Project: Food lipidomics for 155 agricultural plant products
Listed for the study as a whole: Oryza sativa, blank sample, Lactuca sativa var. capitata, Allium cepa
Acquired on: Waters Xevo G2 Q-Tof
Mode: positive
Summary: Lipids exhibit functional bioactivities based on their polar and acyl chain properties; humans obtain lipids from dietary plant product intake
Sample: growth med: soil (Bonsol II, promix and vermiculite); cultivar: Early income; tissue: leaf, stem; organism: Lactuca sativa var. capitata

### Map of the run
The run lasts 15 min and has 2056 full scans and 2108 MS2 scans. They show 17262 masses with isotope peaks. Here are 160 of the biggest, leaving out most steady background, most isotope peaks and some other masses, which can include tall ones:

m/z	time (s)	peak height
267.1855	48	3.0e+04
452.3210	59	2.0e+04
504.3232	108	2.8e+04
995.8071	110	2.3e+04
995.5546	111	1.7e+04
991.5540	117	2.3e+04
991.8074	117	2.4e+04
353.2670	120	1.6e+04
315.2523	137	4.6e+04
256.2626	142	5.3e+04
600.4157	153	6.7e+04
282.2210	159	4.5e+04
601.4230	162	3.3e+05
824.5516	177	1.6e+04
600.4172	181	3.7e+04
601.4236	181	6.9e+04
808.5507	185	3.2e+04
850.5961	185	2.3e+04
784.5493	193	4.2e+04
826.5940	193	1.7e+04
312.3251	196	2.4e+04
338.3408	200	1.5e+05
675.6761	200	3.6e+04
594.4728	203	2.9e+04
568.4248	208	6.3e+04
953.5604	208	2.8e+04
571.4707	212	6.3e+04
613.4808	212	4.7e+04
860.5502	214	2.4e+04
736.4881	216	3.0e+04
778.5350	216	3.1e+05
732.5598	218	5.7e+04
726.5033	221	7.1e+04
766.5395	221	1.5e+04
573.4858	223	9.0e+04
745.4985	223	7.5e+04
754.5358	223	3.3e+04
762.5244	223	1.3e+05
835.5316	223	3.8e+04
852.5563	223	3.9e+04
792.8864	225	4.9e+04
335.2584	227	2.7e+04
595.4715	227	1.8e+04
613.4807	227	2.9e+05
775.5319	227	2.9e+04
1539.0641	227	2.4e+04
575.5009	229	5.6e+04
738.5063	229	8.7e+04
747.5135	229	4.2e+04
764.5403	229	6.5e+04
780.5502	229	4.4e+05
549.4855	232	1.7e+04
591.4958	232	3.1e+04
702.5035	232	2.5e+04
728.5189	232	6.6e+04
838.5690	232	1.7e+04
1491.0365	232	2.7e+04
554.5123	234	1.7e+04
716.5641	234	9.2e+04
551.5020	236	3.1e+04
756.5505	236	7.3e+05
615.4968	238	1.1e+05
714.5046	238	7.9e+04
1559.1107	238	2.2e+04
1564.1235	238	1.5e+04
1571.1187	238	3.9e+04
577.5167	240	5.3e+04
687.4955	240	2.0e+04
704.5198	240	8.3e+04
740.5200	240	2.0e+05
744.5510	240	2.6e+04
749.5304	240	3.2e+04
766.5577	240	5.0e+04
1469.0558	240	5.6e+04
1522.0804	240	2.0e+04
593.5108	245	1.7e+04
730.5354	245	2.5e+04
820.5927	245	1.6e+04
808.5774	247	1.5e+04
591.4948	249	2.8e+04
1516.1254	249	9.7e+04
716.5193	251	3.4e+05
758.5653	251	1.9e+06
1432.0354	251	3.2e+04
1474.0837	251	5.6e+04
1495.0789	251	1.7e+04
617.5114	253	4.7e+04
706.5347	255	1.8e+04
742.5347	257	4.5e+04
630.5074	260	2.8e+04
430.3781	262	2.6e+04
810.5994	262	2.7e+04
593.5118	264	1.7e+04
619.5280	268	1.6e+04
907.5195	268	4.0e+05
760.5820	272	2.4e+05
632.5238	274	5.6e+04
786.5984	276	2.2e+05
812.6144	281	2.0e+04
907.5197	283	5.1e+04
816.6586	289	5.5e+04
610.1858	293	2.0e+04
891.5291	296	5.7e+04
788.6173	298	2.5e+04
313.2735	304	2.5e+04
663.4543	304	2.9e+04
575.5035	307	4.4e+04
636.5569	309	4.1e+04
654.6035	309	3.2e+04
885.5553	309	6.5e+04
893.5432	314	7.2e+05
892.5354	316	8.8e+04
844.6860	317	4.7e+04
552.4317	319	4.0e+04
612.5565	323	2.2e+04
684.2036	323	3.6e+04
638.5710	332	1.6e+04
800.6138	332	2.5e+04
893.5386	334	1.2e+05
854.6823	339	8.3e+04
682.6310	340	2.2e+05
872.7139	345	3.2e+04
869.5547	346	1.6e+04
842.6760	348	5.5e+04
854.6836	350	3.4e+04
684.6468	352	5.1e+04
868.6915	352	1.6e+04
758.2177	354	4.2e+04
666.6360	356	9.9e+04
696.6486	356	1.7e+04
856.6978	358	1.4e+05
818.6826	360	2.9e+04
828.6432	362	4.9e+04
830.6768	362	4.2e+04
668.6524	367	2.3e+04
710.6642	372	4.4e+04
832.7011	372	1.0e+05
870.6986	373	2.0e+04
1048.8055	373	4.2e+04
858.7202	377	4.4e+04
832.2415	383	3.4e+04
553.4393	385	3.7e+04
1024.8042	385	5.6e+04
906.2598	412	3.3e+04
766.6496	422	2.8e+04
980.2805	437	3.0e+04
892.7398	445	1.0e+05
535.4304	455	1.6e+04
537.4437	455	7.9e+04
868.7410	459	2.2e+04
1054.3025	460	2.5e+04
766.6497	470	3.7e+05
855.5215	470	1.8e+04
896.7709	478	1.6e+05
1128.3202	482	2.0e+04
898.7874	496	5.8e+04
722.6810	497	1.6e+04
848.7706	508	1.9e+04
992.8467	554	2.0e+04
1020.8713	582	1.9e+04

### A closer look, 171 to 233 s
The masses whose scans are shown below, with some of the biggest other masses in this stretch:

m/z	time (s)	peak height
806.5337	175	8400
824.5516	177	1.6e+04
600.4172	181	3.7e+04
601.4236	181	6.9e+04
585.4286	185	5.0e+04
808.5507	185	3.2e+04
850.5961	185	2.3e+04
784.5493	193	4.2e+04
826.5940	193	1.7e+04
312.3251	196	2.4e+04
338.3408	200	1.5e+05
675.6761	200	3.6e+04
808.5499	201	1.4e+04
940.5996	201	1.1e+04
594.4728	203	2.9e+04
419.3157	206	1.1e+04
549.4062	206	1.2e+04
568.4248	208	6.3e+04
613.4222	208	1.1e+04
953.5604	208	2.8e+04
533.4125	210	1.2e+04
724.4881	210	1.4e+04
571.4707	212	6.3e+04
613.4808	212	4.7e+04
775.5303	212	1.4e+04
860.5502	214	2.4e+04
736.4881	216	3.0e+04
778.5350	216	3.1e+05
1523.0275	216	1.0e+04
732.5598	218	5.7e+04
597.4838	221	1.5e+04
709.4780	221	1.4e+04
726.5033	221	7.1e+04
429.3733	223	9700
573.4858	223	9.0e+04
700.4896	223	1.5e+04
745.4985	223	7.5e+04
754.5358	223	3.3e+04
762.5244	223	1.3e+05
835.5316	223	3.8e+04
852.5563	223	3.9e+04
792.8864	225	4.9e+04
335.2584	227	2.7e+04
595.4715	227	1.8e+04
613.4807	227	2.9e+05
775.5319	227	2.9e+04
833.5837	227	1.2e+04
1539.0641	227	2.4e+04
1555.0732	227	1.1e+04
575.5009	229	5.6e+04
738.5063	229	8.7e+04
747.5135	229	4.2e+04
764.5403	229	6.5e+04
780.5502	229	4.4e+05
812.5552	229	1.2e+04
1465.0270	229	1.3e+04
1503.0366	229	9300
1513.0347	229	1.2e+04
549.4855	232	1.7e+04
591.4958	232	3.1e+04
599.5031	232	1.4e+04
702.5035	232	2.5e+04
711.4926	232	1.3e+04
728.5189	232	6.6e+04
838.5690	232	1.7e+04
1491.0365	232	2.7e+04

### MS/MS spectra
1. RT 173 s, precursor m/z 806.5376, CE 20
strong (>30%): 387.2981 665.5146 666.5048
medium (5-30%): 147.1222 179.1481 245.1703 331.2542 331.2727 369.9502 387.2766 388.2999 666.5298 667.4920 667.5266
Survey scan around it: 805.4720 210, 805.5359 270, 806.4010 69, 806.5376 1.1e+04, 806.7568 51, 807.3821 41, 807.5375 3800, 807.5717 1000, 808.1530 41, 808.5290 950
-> Tentatively the lipid PE 40:7;O (C45H76NO9P, [M+H]+). Confidence 0.58.
Assigned peaks: 665.5146 C43H69O5+

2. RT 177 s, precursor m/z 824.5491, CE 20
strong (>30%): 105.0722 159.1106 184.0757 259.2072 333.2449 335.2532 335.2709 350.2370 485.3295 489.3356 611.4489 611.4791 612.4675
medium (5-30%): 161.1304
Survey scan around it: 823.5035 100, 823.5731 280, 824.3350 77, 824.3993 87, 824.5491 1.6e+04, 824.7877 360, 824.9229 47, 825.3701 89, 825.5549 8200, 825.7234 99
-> No formula scored well. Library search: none.

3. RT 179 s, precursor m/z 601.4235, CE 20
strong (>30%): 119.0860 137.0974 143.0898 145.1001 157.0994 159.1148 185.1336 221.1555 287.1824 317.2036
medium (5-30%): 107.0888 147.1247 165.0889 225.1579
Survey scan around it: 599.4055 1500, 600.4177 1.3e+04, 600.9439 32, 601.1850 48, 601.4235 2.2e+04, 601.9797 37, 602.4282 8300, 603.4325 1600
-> Composition C40H57O4+; not identified further. A better scan would help confirm this. Much of the strong signal is not assigned to this ion.

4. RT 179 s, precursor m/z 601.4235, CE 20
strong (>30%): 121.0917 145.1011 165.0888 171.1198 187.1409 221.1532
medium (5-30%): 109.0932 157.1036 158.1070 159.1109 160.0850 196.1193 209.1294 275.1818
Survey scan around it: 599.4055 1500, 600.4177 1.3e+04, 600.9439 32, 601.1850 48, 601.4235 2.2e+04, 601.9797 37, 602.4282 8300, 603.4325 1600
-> Composition C40H57O4+; not identified further. A better scan would help confirm this. Much of the strong signal is not assigned to this ion.

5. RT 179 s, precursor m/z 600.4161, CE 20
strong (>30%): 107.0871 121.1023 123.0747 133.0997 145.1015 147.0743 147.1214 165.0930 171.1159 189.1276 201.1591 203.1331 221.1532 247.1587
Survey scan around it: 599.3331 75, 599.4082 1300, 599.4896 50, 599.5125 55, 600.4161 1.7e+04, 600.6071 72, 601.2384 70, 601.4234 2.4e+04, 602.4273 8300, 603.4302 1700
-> Small ions: 121.1023 C9H13+, 107.0871 C8H11+. No formula scored well. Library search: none.

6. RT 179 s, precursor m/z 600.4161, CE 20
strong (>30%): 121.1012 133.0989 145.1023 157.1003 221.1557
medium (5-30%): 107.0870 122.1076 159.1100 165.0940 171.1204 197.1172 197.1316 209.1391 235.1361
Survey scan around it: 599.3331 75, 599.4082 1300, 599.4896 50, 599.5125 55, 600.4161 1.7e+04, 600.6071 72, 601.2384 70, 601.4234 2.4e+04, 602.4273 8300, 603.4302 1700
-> Small ions: 107.0870 C8H11+. No formula scored well. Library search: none.

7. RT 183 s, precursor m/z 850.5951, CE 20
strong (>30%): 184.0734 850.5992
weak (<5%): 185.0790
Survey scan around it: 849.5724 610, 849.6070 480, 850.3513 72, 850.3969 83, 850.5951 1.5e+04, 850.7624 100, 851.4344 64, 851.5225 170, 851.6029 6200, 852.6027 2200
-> Likely formula C48H84NO9P ([M+H]+, ion C48H85NO9P+). Confidence 0.81. Likely class: Glycerophospholipids.
Assigned peaks: 850.5992 C48H85NO9P+ precursor; 184.0734 C5H15NO4P+

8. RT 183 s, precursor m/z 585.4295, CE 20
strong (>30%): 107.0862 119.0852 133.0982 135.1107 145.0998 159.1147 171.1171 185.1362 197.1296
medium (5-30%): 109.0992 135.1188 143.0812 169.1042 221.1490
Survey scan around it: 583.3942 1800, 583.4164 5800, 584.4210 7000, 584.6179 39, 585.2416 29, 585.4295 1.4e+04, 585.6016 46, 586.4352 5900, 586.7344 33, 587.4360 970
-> Composition C40H57O3+; not identified further. Much of the strong signal is not assigned to this ion.

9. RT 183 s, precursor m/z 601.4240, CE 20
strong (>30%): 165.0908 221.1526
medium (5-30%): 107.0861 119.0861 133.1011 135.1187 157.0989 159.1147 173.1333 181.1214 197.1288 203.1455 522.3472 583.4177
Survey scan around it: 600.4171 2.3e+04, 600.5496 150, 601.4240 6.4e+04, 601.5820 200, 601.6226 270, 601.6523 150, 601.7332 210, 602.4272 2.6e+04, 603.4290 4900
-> Composition C40H57O4+; not identified further. Confidence 0.98. Likely class: Prenol lipids. A better scan would help confirm this.
Assigned peaks: 583.4177 C40H55O3+ loss of H2O; 221.1526 C14H21O2+; 203.1455 C14H19O+; 181.1214 C11H17O2+; 173.1333 C13H17+; 165.0908 C10H13O2+; 135.1187 C10H15+; 133.1011 C10H13+; 119.0861 C9H11+; 107.0861 C8H11+

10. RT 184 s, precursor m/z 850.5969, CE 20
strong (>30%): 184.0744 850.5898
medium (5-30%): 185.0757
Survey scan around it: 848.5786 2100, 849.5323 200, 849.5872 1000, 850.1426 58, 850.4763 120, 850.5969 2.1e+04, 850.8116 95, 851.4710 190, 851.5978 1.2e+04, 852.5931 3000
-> Likely formula C48H84NO9P ([M+H]+, ion C48H85NO9P+). Confidence 0.72. Likely class: Glycerophospholipids.

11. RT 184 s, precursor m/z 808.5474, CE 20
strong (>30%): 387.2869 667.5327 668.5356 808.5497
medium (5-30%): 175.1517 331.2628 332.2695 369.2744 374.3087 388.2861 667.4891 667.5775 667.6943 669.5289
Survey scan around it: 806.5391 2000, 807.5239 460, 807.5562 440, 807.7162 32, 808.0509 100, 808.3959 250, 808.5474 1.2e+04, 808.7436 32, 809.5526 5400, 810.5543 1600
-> Likely the lipid PE 40:6;O (C45H78NO9P, [M+H]+). Confidence 0.80.
Assigned peaks: 808.5497 C45H79NO9P+ precursor; 668.5356 C39H75NO5P+; 667.5327 C43H71O5+; 388.2861 C24H38NO3+; 387.2869 C25H39O3+; 374.3087 C24H40NO2+; 331.2628 C22H35O2+

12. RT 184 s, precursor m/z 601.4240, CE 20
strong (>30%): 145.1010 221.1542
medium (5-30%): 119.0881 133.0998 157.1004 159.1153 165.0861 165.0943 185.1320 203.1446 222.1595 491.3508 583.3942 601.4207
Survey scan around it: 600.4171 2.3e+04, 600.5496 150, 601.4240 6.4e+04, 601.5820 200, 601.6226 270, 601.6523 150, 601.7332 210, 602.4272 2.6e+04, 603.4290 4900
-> Composition C40H57O4+; not identified further. Confidence 0.98. Likely class: Prenol lipids. A better scan would help confirm this.
Assigned peaks: 601.4207 C40H57O4+ precursor; 491.3508 C33H47O3+; 221.1542 C14H21O2+; 203.1446 C14H19O+; 185.1320 C14H17+; 159.1153 C12H15+; 157.1004 C12H13+; 145.1010 C11H13+; 133.0998 C10H13+

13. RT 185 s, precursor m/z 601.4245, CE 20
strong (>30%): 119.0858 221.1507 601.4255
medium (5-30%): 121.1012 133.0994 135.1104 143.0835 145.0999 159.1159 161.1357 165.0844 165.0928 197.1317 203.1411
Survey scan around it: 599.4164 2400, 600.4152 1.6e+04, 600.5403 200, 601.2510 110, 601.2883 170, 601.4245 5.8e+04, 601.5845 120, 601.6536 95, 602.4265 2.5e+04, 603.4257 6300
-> Tentative composition C40H57O4+. Confidence 0.68.
Candidates for C40H56O4 [M+H]+, with the chance of each: violaxanthin, CC(C=CC=C(C)C=CC12OC1(C)CC(O)CC2(C)C)=CC=CC=C(C)C=CC=C(C)C=CC12OC1(C)CC(O)CC2(C)C, p=0.25; Nostoxanthin, CC(C=CC=C(C)C=CC1=C(C)CC(O)C(O)C1(C)C)=CC=CC=C(C)C=CC=C(C)C=CC1=C(C)CC(O)C(O)C1(C)C, p=0.05; other, p=0.70
Assigned peaks: 601.4255 C40H57O4+ precursor; 203.1411 C14H19O+; 197.1317 C15H17+; 165.0928 C10H13O2+; 159.1159 C12H15+; 145.0999 C11H13+; 133.0994 C10H13+; 121.1012 C9H13+; 119.0858 C9H11+

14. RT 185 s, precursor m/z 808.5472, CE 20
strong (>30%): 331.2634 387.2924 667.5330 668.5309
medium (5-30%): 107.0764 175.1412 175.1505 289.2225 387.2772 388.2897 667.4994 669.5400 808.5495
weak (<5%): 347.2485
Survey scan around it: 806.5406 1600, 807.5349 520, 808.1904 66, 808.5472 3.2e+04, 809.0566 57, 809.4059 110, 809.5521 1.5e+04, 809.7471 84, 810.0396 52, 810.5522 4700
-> Likely the lipid PE 40:6;O (C45H78NO9P, [M+H]+). Confidence 0.80.
Assigned peaks: 808.5495 C45H79NO9P+ precursor; 667.5330 C43H71O5+; 331.2634 C22H35O2+

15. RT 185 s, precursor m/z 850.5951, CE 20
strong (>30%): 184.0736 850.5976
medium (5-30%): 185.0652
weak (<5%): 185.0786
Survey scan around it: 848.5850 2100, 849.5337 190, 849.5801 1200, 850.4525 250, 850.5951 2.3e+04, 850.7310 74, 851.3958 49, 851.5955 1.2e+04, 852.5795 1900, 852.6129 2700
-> Likely formula C48H84NO9P ([M+H]+, ion C48H85NO9P+). Confidence 0.72.

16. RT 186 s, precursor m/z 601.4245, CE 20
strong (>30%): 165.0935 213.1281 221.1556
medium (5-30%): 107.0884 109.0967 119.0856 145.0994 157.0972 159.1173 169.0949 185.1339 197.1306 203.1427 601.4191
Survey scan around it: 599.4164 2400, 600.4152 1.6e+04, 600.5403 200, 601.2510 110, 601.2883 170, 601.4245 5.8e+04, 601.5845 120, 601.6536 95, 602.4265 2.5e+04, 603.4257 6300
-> Composition C40H57O4+; not identified further. Confidence 0.96. Likely class: Prenol lipids. A better scan would help confirm this.
Assigned peaks: 601.4191 C40H57O4+ precursor; 221.1556 C14H21O2+; 213.1281 C15H17O+; 203.1427 C14H19O+; 197.1306 C15H17+; 185.1339 C14H17+; 159.1173 C12H15+; 145.0994 C11H13+; 119.0856 C9H11+

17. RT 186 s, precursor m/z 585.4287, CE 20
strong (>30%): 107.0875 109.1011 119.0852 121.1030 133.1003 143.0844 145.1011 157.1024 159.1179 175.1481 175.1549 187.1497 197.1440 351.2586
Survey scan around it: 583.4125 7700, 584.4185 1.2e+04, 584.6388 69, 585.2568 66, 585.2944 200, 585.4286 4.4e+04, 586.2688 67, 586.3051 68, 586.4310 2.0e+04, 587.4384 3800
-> Tentative composition C40H57O3+. Confidence 0.85. Likely class: Prenol lipids.
Candidates for C40H56O3 [M+H]+, with the chance of each: Antheraxanthin, CC(C=CC=C(C)C=CC1=C(C)CC(O)CC1(C)C)=CC=CC=C(C)C=CC=C(C)C=CC12OC1(C)CC(O)CC2(C)C, p=0.22; other, p=0.78
Assigned peaks: 187.1497 C14H19+; 175.1481 C13H19+; 159.1179 C12H15+; 157.1024 C12H13+; 145.1011 C11H13+; 143.0844 C11H11+; 133.1003 C10H13+; 121.1030 C9H13+; 119.0852 C9H11+; 109.1011 C8H13+

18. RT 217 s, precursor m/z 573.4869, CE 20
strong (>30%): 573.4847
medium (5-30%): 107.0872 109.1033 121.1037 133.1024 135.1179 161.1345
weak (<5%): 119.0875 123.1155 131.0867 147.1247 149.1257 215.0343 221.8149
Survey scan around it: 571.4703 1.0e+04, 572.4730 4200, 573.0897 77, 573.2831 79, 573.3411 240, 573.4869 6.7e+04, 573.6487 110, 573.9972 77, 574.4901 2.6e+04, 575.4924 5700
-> Tentative composition C37H65O4+. A better scan would help confirm this.

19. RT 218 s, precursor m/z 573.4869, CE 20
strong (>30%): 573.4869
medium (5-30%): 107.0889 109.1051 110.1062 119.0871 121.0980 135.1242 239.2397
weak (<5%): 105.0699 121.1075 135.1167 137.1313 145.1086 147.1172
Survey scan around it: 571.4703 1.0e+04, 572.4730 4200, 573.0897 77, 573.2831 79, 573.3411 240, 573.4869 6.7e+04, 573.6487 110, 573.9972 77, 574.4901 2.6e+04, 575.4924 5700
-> Tentative composition C37H65O4+. A better scan would help confirm this.

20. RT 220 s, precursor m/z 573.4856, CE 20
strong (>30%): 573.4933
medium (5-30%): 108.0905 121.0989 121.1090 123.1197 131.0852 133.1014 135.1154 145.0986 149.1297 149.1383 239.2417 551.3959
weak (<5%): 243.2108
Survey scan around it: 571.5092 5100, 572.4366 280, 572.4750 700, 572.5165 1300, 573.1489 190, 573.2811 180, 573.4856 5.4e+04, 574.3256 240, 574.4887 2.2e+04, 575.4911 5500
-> Tentative composition C37H65O4+. A better scan would help confirm this.

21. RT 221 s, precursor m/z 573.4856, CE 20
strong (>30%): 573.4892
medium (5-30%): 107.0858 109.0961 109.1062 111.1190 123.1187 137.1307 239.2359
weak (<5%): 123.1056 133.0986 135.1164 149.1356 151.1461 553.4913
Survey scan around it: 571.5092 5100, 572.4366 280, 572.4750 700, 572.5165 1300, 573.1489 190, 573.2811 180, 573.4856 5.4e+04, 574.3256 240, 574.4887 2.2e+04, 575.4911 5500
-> Tentative composition C37H65O4+. A better scan would help confirm this.

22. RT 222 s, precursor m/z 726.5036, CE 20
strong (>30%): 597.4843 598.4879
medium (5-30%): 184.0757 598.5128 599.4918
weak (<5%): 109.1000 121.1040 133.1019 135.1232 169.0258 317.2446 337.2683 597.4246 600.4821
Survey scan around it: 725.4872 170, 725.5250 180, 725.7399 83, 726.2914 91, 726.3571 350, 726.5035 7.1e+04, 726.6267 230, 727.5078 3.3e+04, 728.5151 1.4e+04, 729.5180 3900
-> Composition C40H73NO8P+; not identified further.

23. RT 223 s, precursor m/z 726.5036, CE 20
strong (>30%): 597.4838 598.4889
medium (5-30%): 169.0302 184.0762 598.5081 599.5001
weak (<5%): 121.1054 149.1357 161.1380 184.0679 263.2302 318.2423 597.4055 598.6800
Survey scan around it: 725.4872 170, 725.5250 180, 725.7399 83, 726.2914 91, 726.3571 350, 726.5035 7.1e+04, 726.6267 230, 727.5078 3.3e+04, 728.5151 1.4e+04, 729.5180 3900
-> Composition C40H73NO8P+; not identified further.

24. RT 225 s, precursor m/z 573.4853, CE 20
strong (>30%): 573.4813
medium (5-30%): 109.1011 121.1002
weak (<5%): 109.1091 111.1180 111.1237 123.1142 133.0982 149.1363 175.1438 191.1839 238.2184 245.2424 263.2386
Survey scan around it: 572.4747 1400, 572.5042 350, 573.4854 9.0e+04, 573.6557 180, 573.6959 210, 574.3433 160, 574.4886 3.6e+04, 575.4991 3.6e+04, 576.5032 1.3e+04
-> Tentative composition C37H65O4+. A better scan would help confirm this.

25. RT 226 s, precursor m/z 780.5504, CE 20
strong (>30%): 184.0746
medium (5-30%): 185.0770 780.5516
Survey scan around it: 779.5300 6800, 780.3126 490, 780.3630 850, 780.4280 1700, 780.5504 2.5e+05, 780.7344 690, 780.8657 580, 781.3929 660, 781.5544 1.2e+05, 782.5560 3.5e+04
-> Likely formula C44H78NO8P ([M+H]+, ion C44H79NO8P+). Confidence 0.90. Likely class: Glycerophospholipids. A better scan would help confirm this.

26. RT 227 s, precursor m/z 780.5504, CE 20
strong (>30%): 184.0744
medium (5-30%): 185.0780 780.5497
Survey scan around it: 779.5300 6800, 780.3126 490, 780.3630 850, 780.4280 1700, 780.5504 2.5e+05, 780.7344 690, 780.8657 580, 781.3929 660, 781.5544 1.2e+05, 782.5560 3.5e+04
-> Likely formula C44H78NO8P ([M+H]+, ion C44H79NO8P+). Confidence 0.90. Likely class: Glycerophospholipids. A better scan would help confirm this.

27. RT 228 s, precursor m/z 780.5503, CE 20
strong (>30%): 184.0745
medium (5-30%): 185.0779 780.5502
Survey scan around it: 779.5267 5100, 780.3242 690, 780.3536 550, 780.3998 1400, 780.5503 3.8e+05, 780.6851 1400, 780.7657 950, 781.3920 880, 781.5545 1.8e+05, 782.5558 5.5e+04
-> Likely formula C44H78NO8P ([M+H]+, ion C44H79NO8P+). Confidence 0.90. Likely class: Glycerophospholipids. A better scan would help confirm this.

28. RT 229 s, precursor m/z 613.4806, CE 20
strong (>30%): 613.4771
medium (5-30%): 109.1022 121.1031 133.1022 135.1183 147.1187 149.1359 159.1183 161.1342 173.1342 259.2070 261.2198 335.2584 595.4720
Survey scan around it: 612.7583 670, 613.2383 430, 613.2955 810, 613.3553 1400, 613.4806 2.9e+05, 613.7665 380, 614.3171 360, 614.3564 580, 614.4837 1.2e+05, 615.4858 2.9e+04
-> Likely formula C39H64O5 ([M+H]+, ion C39H65O5+). A better scan would help confirm this. Confidence 0.88.
Assigned peaks: 613.4771 C39H65O5+ precursor; 595.4720 C39H63O4+ loss of H2O; 335.2584 C21H35O3+; 261.2198 C18H29O+; 259.2070 C18H27O+; 173.1342 C13H17+; 161.1342 C12H17+; 159.1183 C12H15+; 147.1187 C11H15+; 135.1183 C10H15+; 133.1022 C10H13+; 109.1022 C8H13+

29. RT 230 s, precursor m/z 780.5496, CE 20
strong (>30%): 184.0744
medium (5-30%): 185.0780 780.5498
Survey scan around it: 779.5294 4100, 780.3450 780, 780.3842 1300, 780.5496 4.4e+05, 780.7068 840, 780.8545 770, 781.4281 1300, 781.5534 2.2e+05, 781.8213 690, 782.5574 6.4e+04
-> Likely formula C44H78NO8P ([M+H]+, ion C44H79NO8P+). Confidence 0.88. Likely class: Glycerophospholipids. A better scan would help confirm this.

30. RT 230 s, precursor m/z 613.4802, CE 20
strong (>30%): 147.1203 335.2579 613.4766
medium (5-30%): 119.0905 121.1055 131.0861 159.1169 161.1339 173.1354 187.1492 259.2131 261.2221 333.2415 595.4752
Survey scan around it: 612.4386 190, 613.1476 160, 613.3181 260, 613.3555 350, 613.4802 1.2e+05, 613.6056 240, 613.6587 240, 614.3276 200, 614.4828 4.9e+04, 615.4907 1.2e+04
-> Composition C39H65O5+; not identified further. Confidence 1.00.
Assigned peaks: 613.4766 C39H65O5+ precursor; 595.4752 C39H63O4+ loss of H2O; 335.2579 C21H35O3+; 333.2415 C21H33O3+; 261.2221 C18H29O+; 187.1492 C14H19+; 161.1339 C12H17+; 159.1169 C12H15+; 131.0861 C10H11+

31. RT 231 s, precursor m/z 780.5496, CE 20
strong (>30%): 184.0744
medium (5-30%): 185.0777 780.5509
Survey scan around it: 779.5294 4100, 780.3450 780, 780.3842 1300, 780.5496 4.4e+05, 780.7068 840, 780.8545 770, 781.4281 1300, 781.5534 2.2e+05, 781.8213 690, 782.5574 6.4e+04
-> Likely formula C44H78NO8P ([M+H]+, ion C44H79NO8P+). Confidence 0.88. Likely class: Glycerophospholipids. A better scan would help confirm this.

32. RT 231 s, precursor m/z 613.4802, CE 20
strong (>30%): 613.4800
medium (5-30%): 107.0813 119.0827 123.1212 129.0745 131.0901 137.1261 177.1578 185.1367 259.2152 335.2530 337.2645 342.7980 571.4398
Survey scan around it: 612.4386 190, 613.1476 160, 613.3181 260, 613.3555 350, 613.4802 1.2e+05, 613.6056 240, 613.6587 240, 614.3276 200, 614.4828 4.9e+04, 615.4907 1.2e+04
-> Tentative composition C39H65O5+. A better scan would help confirm this.

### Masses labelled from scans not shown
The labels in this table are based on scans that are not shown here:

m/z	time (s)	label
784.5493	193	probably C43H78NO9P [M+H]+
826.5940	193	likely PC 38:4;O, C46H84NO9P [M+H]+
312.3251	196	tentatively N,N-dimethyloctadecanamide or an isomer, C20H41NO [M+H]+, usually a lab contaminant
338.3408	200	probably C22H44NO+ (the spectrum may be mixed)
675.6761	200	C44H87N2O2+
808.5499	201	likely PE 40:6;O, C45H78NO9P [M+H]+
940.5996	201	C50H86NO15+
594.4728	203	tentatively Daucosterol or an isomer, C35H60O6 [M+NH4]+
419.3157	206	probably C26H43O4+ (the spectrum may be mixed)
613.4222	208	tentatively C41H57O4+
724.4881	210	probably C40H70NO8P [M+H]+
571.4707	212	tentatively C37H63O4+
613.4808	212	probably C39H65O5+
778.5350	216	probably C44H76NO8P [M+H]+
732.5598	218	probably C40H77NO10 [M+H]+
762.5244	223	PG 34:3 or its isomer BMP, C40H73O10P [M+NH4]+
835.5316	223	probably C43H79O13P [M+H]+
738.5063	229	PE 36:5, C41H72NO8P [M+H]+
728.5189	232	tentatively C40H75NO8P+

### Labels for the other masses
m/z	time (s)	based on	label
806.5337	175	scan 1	tentatively PE 40:7;O, C45H76NO9P [M+H]+
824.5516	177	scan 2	unknown
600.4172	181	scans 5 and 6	unknown
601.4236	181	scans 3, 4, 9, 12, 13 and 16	probably C40H57O4+ (the spectrum may be mixed)
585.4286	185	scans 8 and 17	probably C40H57O3+ (the spectrum may be mixed)
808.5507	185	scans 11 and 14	likely PE 40:6;O, C45H78NO9P [M+H]+
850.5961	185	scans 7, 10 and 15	probably C48H84NO9P [M+H]+
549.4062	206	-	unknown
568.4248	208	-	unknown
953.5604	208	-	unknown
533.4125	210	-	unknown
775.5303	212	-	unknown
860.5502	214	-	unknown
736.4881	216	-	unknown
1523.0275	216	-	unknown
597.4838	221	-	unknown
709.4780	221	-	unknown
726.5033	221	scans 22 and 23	probably C40H73NO8P+
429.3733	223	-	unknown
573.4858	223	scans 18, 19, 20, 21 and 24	tentatively C37H65O4+
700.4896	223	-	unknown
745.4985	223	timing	probably [M+H]+ of the molecule that gives 762.5244 (PG 34:3 or its isomer BMP)
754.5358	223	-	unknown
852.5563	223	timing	probably [M+NH4]+ of the molecule that gives 835.5316 (C43H79O13P)
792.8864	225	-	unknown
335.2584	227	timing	probably an in-source fragment of the molecule that gives 613.4807 (C39H64O5)
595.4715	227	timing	probably [M+H-H2O]+ of the molecule that gives 613.4807 (C39H64O5)
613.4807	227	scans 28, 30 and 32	probably C39H64O5 [M+H]+
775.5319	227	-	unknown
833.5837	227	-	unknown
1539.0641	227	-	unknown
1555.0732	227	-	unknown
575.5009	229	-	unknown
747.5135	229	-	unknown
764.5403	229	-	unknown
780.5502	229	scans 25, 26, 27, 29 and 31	probably C44H78NO8P [M+H]+
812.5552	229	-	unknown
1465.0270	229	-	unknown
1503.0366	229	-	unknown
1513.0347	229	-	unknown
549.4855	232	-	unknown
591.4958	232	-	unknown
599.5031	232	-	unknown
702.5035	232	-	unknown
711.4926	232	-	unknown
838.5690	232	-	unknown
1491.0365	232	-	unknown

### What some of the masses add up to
- At 223 s, 2 masses probably come from one molecule, PG 34:3 or its isomer BMP (C40H73O10P): 762.5244 [M+NH4]+ and 745.4985 [M+H]+.
- At 223 s, 2 masses probably come from one molecule, C43H79O13P: 835.5316 [M+H]+ and 852.5563 [M+NH4]+.
- At 227 s, 3 masses probably come from one molecule, C39H64O5: 613.4807 [M+H]+, 595.4715 [M+H-H2O]+ and 335.2584 fragment.